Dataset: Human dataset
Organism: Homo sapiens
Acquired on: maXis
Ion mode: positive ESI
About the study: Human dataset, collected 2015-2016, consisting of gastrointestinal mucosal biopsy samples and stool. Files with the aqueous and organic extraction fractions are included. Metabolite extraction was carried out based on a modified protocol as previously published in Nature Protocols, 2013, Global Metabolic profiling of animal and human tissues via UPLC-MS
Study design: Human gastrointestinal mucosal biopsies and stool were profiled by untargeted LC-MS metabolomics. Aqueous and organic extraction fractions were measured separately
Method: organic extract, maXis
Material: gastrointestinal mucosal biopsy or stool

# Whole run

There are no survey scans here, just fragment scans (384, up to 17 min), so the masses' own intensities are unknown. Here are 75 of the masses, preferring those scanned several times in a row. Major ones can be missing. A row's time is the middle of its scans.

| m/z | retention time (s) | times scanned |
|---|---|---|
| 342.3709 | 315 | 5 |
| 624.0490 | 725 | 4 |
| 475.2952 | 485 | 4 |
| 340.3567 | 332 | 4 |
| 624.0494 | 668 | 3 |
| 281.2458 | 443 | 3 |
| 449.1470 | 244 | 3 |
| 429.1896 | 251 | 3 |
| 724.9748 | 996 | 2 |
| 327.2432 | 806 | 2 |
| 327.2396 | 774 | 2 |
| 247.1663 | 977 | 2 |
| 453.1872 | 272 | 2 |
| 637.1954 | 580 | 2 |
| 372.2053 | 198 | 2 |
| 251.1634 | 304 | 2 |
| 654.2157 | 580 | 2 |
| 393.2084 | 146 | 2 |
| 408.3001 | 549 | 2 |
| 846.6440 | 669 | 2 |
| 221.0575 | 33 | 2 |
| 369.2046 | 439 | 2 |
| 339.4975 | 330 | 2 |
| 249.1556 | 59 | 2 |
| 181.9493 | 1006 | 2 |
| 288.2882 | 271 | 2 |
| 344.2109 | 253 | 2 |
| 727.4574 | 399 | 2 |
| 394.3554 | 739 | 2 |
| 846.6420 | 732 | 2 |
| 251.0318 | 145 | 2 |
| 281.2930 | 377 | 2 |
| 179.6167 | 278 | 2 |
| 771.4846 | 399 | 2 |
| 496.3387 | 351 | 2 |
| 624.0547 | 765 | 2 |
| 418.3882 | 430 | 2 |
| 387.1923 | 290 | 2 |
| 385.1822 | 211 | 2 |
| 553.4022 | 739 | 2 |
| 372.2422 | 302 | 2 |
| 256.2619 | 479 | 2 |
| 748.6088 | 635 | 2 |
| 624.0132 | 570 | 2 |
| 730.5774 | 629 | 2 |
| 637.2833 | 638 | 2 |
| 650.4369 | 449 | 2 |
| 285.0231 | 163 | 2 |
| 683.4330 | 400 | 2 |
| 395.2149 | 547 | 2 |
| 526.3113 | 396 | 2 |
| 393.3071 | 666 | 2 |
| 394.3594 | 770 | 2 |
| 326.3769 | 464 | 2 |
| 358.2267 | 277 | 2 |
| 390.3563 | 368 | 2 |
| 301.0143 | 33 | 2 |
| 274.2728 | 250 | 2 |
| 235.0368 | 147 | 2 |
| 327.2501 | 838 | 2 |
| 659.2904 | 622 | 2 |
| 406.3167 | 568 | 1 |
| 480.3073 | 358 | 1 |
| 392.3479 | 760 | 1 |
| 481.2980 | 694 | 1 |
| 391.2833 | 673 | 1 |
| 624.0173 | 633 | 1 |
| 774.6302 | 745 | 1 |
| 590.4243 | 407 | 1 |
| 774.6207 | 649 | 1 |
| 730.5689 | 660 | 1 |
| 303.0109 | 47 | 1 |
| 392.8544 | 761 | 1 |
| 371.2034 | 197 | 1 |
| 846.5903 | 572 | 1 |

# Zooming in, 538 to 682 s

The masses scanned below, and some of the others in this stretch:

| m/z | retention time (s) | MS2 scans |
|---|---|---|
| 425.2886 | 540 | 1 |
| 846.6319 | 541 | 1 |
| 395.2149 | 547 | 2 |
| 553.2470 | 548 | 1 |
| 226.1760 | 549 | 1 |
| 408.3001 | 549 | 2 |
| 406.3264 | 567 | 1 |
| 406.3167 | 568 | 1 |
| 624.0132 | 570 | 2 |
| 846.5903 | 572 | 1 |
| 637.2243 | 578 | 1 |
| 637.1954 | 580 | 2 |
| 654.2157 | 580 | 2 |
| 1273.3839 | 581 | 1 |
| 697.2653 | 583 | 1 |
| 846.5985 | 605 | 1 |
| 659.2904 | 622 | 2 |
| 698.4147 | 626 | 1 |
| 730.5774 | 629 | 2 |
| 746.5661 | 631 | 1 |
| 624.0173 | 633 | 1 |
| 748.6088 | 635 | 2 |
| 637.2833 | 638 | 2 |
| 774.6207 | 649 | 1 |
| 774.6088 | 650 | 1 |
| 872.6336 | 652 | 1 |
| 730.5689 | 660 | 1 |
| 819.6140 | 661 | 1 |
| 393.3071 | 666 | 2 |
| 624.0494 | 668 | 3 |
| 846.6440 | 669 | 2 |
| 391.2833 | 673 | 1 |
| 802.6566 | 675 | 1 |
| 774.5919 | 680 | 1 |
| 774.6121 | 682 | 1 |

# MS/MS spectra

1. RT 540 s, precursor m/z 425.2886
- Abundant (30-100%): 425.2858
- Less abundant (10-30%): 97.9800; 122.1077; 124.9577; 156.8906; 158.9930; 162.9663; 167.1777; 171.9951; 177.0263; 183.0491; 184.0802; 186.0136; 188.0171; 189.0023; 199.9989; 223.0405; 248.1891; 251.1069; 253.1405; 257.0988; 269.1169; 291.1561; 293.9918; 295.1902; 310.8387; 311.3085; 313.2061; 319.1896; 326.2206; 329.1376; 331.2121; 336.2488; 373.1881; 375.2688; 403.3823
Best ion formula, uncertain: C24H41O6+. Some main peaks are unassigned, so the spectrum may be mixed.

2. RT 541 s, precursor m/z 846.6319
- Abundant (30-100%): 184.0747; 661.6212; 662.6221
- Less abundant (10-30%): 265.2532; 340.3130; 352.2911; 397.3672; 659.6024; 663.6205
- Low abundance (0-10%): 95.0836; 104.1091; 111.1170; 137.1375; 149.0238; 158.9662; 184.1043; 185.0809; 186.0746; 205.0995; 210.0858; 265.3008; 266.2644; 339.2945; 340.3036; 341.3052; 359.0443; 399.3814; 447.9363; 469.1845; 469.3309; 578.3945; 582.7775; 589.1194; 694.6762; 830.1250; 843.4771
[M+H]+ of PC O-42:7, C50H88NO7P (rule-based lipid annotation).
Assigned peaks:
- 111.1170 = C8H15+
- 149.0238 = C8H5O3+
- 184.0747 = C12H10NO+
- 186.0746 = C8H12NO4+
- 265.2532 = C18H33O+
- 341.3052 = C21H41O3+
- 397.3672 = C25H49O3+
- 399.3814 = C25H51O3+
- 578.3945 = C33H57NO5P+

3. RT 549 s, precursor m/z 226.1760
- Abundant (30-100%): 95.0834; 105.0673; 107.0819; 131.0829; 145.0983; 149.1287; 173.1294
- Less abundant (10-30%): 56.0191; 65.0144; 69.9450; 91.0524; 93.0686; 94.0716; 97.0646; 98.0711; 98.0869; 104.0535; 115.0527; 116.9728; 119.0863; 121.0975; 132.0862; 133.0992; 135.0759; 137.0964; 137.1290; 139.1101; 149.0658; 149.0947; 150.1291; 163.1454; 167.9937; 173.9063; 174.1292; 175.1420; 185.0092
No confident match or formula.

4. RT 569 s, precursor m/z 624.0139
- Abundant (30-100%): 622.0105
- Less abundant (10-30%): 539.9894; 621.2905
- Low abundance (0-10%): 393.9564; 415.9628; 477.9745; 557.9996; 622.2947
Reads as inorganic or metal-containing ion. Estimated probability 0.80.

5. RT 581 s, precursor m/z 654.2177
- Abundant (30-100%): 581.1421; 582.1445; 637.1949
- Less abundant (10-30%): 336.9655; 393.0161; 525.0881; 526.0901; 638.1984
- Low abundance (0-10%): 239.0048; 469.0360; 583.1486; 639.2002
Formula candidates: C34H35F3N3O5S+, score 0.24. Mass differences fit NH3 to 637.1949.

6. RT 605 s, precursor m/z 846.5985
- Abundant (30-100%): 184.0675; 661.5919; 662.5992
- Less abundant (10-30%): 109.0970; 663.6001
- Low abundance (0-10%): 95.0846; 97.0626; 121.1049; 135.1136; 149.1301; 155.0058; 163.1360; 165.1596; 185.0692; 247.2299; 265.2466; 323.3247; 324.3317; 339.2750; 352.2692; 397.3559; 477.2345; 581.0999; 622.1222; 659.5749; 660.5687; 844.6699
Best ion formula, uncertain: C49H85NO8P+. Estimated probability 0.81. Class: Glycerophospholipids.
Assigned peaks:
- 95.0846 = C7H11+

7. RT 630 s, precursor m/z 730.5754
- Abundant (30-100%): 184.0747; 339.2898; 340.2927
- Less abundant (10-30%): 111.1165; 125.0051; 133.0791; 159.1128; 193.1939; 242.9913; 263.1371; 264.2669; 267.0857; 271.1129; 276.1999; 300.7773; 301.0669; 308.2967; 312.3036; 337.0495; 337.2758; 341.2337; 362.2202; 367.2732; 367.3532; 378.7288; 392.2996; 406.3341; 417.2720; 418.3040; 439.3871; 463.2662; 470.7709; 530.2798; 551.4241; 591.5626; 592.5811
Best ion formula, uncertain: C41H81NO7P+. Estimated probability 0.57. Class: Glycerophospholipids.
Assigned peaks:
- 111.1165 = C8H15+
- 184.0747 = C12H10NO+
- 193.1939 = C14H25+
- 264.2669 = C18H34N+
- 339.2898 = C21H39O3+
- 367.3532 = C24H47O2+
- 418.3040 = C22H45NO4P+

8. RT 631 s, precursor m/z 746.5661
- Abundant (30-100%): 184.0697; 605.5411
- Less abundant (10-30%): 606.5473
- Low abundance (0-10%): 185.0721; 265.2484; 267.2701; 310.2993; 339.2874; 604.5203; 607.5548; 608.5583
The ion is C41H81NO8P+.

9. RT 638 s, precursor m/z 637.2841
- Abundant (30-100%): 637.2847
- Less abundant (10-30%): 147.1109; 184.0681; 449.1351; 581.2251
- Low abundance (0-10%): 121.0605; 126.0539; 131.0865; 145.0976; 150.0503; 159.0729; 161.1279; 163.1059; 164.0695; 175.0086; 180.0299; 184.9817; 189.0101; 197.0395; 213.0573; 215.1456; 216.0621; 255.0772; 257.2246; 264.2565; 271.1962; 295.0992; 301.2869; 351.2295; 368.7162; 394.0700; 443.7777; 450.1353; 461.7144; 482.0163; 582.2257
Mass differences fit C4H8 to 581.2251. Low-mass fragments fit 163.1059 C6H15N2O3+.

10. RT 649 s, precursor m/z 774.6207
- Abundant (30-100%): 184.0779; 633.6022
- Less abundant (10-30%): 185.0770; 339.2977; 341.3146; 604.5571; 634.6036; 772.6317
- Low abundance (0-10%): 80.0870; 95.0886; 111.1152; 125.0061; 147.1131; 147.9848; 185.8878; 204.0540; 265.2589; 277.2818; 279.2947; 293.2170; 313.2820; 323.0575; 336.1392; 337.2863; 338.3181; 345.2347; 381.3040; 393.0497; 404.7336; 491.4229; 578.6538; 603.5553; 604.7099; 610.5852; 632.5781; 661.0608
Mass differences fit C2H8NO4P to 633.6022. Low-mass fragments fit 111.1152 C8H15+.

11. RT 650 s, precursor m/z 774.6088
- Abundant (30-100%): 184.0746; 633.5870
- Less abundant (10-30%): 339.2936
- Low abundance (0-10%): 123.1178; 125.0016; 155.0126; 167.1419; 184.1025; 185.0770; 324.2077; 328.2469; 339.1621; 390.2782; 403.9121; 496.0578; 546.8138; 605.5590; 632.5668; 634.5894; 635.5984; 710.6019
Mass differences fit C2H8NO4P to 633.5870. Low-mass fragments fit 123.1178 C9H15+.

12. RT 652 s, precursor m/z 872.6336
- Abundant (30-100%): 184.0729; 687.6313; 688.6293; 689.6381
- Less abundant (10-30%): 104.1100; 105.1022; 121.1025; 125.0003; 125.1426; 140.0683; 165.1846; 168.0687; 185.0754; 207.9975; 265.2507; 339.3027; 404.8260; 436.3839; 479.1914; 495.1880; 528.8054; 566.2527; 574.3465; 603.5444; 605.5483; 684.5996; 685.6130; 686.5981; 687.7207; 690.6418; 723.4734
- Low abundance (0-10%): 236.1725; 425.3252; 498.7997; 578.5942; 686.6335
Level 3: PS 42:2 | C48H90NO10P | [M+H]+.
Assigned peaks:
- 265.2507 = C18H33O+
- 339.3027 = C25H39+
- 425.3252 = C25H45O5+
- 574.3465 = C29H53NO8P+
- 603.5444 = C36H76O4P+
- 605.5483 = C39H73O4+
- 684.5996 = C41H83NO4P+
- 685.6130 = C45H81O4+
- 687.6313 = C45H83O4+
- 688.6293 = C41H87NO4P+

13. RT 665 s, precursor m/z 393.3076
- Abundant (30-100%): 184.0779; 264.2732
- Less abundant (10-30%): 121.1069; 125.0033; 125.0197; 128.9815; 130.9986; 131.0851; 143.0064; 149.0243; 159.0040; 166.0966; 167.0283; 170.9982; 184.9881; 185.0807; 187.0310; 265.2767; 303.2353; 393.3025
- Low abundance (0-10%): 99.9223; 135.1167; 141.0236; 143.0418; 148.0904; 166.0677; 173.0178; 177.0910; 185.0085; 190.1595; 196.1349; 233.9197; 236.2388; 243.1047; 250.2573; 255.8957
Low-mass fragments fit 135.1167 C10H15+, 131.0851 C10H11+.

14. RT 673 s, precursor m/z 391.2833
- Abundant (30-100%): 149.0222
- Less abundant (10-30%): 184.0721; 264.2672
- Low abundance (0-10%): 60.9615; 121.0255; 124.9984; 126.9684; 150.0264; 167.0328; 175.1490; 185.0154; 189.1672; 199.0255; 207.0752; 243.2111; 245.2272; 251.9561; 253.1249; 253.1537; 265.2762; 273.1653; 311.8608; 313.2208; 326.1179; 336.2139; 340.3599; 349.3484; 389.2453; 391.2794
Ion C24H39O4+, likely [M+H]+ of C24H38O4; structure open. Estimated probability 0.90. Class: Benzene and substituted derivatives.
Assigned peaks:
- 149.0222 = C8H5O3+
- 167.0328 = C8H7O4+
- 175.1490 = C13H19+
- 243.2111 = C18H27+
- 245.2272 = C18H29+
- 391.2794 = precursor
Ranked candidates for C24H38O4 [M+H]+:
- 2-O-octan-3-yl 1-O-octyl benzene-1,2-dicarboxylate, CCCCCCCCOC(=O)c1ccccc1C(=O)OC(CC)CCCCC 0.14
- 2-hexadecoxycarbonylbenzoic acid, CCCCCCCCCCCCCCCCOC(=O)c1ccccc1C(=O)O 0.06
- Dioctyl Phthalate, CCCCCCCCOC(=O)c1ccccc1C(=O)OCCCCCCCC 0.05
- none of these 0.75

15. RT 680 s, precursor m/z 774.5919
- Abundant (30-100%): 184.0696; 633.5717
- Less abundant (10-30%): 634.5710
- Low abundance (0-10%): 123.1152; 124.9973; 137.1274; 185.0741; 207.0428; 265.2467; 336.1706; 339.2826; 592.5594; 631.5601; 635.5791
Best ion formula, uncertain: C43H85NO8P+. A better scan would help confirm this.

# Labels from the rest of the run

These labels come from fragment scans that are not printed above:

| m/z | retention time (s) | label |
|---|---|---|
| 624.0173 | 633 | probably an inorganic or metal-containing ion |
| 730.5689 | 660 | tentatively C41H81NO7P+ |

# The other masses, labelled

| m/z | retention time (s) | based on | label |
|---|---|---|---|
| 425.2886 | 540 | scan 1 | tentatively C24H41O6+ (the spectrum may be mixed) |
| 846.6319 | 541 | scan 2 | PC O-42:7, C50H88NO7P [M+H]+ |
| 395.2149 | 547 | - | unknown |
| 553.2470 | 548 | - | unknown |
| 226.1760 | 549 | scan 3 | unknown |
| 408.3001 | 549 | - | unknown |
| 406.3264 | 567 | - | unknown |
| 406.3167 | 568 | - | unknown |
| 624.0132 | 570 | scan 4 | probably an inorganic or metal-containing ion |
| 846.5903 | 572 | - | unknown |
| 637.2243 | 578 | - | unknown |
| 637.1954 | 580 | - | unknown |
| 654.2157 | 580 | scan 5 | unknown |
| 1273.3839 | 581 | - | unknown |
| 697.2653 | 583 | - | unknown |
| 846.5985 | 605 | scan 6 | tentatively C49H85NO8P+ |
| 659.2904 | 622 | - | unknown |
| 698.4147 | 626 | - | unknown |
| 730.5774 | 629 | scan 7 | tentatively C41H81NO7P+ |
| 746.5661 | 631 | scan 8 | probably C41H81NO8P+ |
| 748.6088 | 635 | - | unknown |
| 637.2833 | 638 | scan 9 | unknown |
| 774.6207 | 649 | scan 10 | unknown |
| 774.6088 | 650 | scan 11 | unknown |
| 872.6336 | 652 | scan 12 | PS 42:2, C48H90NO10P [M+H]+ |
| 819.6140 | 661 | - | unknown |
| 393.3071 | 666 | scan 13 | unknown |
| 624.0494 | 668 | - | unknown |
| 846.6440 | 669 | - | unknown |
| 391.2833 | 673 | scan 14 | probably C24H38O4 [M+H]+ |
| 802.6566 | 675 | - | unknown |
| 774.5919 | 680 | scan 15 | tentatively C43H85NO8P+ |
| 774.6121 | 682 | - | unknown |